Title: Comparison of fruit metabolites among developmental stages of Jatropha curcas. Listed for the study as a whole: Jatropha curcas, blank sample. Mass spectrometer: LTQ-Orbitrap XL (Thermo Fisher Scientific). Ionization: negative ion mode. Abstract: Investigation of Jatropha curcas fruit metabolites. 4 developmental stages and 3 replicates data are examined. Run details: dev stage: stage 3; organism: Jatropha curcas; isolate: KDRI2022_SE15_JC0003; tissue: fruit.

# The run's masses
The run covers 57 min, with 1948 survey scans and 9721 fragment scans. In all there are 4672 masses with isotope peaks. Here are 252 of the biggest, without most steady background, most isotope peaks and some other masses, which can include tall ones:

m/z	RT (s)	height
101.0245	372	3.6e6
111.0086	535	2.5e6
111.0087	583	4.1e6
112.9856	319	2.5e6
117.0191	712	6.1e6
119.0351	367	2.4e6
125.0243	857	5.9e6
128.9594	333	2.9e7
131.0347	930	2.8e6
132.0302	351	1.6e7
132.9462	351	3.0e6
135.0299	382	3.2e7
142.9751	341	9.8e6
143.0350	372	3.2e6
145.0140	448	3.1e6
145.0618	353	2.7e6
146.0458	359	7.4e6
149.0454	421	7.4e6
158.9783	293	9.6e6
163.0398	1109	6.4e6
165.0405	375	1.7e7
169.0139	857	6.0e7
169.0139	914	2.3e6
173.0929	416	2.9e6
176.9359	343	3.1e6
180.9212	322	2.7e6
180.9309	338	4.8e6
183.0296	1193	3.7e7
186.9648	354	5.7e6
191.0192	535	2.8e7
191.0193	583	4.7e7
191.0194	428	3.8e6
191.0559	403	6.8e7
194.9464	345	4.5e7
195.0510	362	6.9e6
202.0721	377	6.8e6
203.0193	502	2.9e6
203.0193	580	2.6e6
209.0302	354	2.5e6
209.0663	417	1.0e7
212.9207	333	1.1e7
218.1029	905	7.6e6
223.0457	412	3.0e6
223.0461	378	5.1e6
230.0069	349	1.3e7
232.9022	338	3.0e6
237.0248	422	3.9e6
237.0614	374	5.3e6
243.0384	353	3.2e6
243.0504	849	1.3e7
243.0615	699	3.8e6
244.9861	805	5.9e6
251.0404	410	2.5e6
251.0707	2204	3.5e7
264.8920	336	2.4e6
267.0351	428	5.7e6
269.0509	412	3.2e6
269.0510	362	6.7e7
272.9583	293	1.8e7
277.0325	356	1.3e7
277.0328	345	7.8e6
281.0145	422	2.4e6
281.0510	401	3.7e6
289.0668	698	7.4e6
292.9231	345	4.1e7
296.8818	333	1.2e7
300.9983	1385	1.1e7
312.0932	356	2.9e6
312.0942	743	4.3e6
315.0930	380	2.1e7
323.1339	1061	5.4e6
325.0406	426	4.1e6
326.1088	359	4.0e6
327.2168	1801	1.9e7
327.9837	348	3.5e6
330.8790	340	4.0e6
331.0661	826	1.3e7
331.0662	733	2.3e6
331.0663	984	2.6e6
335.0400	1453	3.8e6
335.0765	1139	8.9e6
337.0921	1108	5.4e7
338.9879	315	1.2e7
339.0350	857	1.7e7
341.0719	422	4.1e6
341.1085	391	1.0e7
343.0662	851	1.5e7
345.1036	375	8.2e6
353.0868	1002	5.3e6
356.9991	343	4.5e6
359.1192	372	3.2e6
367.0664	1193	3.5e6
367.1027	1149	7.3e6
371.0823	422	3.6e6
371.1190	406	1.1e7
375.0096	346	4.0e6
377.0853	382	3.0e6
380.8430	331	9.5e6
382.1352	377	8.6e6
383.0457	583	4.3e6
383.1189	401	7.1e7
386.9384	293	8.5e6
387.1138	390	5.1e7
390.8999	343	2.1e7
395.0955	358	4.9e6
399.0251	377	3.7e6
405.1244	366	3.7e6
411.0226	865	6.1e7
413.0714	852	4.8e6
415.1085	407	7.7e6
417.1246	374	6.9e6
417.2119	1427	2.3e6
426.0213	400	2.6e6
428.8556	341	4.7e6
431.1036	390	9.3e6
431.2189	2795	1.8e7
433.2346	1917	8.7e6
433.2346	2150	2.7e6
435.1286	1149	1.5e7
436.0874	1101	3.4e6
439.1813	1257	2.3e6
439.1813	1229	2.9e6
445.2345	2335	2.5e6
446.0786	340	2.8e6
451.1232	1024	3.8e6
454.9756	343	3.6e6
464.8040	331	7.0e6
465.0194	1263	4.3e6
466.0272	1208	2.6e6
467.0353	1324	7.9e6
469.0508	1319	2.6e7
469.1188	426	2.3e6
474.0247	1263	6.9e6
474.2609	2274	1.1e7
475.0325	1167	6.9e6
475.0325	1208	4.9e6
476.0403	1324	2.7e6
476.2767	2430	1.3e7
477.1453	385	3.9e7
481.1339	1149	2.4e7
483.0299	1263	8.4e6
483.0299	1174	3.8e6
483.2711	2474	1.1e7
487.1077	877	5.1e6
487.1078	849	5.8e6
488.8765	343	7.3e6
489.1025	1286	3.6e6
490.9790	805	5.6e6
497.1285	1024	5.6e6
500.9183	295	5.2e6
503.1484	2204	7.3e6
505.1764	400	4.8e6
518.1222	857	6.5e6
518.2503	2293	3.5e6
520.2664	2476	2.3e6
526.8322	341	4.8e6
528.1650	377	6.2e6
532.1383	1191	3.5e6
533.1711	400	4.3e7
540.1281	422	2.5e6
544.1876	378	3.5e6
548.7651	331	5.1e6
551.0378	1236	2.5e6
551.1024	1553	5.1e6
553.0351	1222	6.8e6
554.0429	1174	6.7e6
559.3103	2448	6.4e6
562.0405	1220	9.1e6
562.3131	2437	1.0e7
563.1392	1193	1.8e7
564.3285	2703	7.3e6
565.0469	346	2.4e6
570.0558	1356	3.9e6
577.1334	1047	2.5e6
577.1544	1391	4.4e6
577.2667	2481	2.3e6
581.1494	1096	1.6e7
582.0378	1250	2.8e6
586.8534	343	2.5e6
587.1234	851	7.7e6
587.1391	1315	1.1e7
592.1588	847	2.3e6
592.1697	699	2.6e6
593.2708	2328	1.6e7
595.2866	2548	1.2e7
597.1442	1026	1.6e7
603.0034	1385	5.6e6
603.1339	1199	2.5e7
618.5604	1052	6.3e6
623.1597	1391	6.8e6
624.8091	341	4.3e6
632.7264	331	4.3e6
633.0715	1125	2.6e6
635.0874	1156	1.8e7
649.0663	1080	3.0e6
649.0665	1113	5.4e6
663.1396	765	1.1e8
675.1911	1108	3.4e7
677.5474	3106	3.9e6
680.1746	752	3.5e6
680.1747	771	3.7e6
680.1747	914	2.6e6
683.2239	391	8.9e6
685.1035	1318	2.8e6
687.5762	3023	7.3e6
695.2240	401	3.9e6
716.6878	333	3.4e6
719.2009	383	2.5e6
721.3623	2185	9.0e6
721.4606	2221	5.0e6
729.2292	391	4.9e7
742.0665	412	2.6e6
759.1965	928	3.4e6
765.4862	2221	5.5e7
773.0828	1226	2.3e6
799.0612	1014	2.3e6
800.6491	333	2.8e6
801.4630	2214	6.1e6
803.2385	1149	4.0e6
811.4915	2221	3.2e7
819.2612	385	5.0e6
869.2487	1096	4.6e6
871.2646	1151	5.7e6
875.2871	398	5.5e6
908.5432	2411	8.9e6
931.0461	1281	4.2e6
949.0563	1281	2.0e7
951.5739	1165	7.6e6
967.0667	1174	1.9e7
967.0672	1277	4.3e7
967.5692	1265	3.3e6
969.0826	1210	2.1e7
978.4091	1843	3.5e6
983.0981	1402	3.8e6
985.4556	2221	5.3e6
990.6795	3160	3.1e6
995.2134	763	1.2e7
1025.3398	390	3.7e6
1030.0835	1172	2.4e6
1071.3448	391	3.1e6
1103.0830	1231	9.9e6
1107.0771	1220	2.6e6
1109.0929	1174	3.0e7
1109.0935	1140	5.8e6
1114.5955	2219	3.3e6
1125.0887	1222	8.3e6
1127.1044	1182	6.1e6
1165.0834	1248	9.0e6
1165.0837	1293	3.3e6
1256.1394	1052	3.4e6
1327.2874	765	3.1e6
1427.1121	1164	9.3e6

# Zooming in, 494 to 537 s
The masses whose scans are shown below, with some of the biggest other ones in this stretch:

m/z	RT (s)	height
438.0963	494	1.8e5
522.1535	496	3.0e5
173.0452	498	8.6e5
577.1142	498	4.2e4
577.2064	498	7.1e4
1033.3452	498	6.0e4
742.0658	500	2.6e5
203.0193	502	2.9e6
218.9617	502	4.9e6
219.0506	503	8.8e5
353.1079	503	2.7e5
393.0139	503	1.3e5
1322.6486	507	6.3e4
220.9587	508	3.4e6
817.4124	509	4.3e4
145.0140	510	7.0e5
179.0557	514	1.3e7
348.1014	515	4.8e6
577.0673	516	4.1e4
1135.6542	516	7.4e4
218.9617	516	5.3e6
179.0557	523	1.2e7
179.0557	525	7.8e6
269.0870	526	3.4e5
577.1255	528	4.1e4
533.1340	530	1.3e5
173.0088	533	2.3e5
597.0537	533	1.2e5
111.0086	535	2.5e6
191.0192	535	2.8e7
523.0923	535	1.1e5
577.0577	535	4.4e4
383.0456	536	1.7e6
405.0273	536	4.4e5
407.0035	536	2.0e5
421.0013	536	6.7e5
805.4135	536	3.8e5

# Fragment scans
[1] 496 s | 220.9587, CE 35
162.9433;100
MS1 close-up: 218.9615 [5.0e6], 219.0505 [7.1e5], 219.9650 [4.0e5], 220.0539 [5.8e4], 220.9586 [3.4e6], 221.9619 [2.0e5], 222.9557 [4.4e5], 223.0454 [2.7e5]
The ion is C8H5Cl2O3-. What was isolated is the M+2 isotope of that ion.

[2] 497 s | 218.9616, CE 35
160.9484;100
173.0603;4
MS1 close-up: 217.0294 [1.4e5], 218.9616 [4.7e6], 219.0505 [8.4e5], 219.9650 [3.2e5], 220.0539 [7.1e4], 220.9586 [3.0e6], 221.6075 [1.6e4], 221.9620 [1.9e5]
The ion is C8H5Cl2O3-. A better scan would help confirm this. Some main peaks are unassigned, so the spectrum may be mixed.

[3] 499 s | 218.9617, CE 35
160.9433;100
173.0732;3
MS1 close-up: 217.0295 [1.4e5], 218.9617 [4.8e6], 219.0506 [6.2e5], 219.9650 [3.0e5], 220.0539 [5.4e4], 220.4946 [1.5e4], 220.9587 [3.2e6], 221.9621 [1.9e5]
Tentative composition C8H5Cl2O3-. A better scan would help confirm this. Some main peaks are unassigned, so the spectrum may be mixed.

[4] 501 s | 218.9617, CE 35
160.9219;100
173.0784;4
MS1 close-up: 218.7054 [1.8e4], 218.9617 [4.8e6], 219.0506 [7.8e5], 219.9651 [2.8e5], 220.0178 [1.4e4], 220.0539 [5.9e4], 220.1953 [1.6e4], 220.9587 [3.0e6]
Tentative composition C8H5Cl2O3-. A better scan would help confirm this. Some main peaks are unassigned, so the spectrum may be mixed.

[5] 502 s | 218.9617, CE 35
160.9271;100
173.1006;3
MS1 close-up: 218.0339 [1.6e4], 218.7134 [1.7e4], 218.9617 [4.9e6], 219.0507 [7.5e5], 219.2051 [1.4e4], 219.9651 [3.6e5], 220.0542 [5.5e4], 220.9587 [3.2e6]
Tentative composition C8H5Cl2O3-. A better scan would help confirm this. Some main peaks are unassigned, so the spectrum may be mixed.

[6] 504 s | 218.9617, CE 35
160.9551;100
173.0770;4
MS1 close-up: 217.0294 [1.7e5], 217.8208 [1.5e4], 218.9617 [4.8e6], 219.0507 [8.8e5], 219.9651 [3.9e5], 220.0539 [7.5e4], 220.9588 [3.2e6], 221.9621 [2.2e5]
Tentatively 2,4-Dichlorophenoxyacetic acid, O=C(O)COc1ccc(Cl)cc1Cl (C8H6Cl2O3, [M-H]-). Likely class: Benzene and substituted derivatives. A better scan would help confirm this.
Peak assignments: m/z 160.9551 C6H3Cl2O- (loss of C2H2O2)
Structure candidates for C8H6Cl2O3 [M-H]-, most likely first: 2,4-Dichlorophenoxyacetic acid, O=C(O)COc1ccc(Cl)cc1Cl, p=0.60 | none of these, p=0.40

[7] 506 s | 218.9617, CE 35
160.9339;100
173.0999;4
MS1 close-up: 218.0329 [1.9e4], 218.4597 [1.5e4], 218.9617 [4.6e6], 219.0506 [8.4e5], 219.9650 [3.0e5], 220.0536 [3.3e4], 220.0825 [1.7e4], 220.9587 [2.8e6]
The ion is C8H5Cl2O3-. A better scan would help confirm this. Some main peaks are unassigned, so the spectrum may be mixed.

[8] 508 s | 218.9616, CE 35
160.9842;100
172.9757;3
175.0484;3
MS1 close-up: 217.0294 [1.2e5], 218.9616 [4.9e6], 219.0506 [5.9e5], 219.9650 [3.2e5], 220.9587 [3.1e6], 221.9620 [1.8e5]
Tentative composition C8H5Cl2O3-. A better scan would help confirm this. Some main peaks are unassigned, so the spectrum may be mixed.

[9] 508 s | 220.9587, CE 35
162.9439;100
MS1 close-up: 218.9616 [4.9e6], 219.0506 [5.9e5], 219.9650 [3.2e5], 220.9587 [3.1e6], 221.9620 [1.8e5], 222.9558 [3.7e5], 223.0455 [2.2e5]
The ion is C8H5Cl2O3-. What was isolated is the M+2 isotope of that ion.

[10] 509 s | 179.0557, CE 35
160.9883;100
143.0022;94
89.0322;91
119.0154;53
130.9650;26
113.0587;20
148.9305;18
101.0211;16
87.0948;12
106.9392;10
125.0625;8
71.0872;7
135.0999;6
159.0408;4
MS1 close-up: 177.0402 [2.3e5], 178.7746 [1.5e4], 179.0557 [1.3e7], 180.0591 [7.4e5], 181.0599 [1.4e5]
The ion is C6H11O6-. This ion alone may not settle the call. Some main peaks are unassigned, so the spectrum may be mixed.

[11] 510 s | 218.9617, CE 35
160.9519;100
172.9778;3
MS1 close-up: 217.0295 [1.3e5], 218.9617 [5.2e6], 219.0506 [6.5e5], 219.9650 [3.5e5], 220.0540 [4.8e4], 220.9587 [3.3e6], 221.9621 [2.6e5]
Likely inorganic or metal-containing ion.

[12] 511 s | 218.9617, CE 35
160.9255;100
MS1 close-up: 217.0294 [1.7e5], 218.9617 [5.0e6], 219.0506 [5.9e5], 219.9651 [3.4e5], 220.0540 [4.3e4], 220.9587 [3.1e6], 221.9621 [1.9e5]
Tentative composition C8H5Cl2O3-. A better scan would help confirm this. Some main peaks are unassigned, so the spectrum may be mixed.

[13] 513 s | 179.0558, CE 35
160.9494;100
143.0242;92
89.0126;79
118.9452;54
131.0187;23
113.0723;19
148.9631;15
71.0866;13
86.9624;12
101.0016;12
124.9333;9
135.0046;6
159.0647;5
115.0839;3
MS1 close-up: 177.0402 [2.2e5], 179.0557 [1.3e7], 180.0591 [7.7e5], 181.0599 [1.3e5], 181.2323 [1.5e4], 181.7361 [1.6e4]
The ion is C6H11O6-. This ion alone may not settle the call. Some main peaks are unassigned, so the spectrum may be mixed.

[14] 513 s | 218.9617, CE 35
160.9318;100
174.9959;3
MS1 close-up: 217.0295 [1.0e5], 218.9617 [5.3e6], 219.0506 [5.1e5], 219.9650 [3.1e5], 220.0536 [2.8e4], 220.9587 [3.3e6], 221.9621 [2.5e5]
The ion is C8H5Cl2O3-. A better scan would help confirm this. Some main peaks are unassigned, so the spectrum may be mixed.

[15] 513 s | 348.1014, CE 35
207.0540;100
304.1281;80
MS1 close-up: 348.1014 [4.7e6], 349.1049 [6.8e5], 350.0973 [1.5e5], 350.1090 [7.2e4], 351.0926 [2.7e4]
Tentatively Ampicillin, CC1(C)SC2C(NC(=O)C(N)c3ccccc3)C(=O)N2C1C(=O)O or a related isomer (C16H19N3O4S, [M-H]-).
Peak assignments: m/z 304.1281 C15H18N3O4- (loss of CS)
Structure candidates for C16H19N3O4S [M-H]-, most likely first: Ampicillin, CC1(C)SC2C(NC(=O)C(N)c3ccccc3)C(=O)N2C1C(=O)O, p=0.45 | none of these, p=0.55

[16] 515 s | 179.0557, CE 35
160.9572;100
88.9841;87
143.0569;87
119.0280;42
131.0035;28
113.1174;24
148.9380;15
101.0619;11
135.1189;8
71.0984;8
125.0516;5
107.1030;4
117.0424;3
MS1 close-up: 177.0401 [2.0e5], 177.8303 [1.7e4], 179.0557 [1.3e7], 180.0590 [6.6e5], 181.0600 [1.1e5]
The ion is C6H11O6-. This ion alone may not settle the call. Some main peaks are unassigned, so the spectrum may be mixed.

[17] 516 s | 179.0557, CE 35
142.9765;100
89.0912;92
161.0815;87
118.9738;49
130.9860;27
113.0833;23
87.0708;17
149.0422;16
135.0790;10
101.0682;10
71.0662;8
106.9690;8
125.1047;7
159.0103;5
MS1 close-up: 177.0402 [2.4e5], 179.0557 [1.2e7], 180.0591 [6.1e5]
The ion is C6H11O6-. This ion alone may not settle the call. Some main peaks are unassigned, so the spectrum may be mixed.

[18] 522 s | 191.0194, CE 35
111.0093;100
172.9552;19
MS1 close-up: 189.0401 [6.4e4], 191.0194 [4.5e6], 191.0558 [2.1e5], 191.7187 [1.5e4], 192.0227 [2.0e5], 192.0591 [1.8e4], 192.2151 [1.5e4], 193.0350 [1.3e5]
Tentative composition C6H7O7-.
Peak assignments: m/z 111.0093 C5H3O3- (loss of CH4O4)
Structure candidates for C6H8O7 [M-H]-, most likely first: Citric acid, O=C(O)CC(O)(CC(=O)O)C(=O)O, p=0.32 | Glucaro-1,4-lactone, O=C1OC(C(O)C(=O)O)C(O)C1O, p=0.06 | none of these, p=0.62

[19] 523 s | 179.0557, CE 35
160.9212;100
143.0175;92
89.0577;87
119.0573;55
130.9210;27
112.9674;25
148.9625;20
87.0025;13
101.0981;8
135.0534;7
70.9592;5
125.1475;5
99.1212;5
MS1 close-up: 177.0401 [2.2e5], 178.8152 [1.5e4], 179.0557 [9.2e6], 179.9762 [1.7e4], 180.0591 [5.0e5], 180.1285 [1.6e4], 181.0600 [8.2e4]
The ion is C6H11O6-. This ion alone may not settle the call. Some main peaks are unassigned, so the spectrum may be mixed.

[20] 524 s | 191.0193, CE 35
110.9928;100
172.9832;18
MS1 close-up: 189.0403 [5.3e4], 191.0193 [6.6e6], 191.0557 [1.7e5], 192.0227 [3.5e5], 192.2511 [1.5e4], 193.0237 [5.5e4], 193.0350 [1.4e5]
The ion is C6H7O7-. A better scan would help confirm this.
Structure candidates for C6H8O7 [M-H]-, most likely first: Citric acid, O=C(O)CC(O)(CC(=O)O)C(=O)O, p=0.26 | Glucaro-1,4-lactone, O=C1OC(C(O)C(=O)O)C(O)C1O, p=0.04 | none of these, p=0.70

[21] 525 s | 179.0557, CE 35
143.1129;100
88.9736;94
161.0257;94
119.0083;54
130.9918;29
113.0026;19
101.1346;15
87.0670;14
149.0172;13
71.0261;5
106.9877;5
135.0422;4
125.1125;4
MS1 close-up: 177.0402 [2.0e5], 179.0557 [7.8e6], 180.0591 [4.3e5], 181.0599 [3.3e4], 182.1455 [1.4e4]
Tentative composition C6H11O6-. This ion alone may not settle the call. Some main peaks are unassigned, so the spectrum may be mixed.

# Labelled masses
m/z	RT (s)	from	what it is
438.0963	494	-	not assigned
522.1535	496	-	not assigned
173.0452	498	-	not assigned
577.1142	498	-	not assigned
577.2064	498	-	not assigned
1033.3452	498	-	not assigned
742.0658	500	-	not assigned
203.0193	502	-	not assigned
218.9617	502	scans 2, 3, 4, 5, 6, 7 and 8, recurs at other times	tentatively 2,4-Dichlorophenoxyacetic acid, C8H6Cl2O3 [M-H]- (perhaps background, or a peak's tail)
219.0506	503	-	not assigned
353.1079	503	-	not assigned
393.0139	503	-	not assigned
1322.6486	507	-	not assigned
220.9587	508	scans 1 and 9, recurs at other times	perhaps an isotope peak of C8H5Cl2O3- (perhaps background, or a peak's tail)
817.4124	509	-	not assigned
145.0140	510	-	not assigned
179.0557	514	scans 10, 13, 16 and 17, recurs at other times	probably C6H11O6- (the spectrum may be mixed) (perhaps background, or a peak's tail)
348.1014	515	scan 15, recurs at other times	tentatively Ampicillin or an isomer, C16H19N3O4S [M-H]- (perhaps background, or a peak's tail)
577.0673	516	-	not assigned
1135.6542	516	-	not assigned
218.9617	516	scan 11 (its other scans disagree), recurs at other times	probably an inorganic or metal-containing ion (perhaps background, or a peak's tail)
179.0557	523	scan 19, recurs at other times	probably C6H11O6- (the spectrum may be mixed) (perhaps background, or a peak's tail)
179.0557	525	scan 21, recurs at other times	tentatively C6H11O6- (the spectrum may be mixed) (perhaps background, or a peak's tail)
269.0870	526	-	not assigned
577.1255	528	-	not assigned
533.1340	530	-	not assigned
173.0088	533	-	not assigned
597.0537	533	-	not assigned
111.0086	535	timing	probably an in-source fragment of the molecule that gives 191.0192 (tentatively C6H8O7)
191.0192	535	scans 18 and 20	tentatively C6H7O7-, which with 383.0456, 405.0273 and 111.0086 fits [M-H]- of C6H8O7
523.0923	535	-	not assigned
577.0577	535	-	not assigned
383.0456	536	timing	probably [2M-H]- of the molecule that gives 191.0192 (tentatively C6H8O7)
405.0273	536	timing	probably [2M+Na-2H]- of the molecule that gives 191.0192 (tentatively C6H8O7)
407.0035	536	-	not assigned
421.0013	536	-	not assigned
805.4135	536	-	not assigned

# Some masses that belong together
- At 535 s, 4 masses probably come from one molecule, C6H8O7: 191.0192 [M-H]-, 383.0456 [2M-H]-, 405.0273 [2M+Na-2H]- and 111.0086 fragment.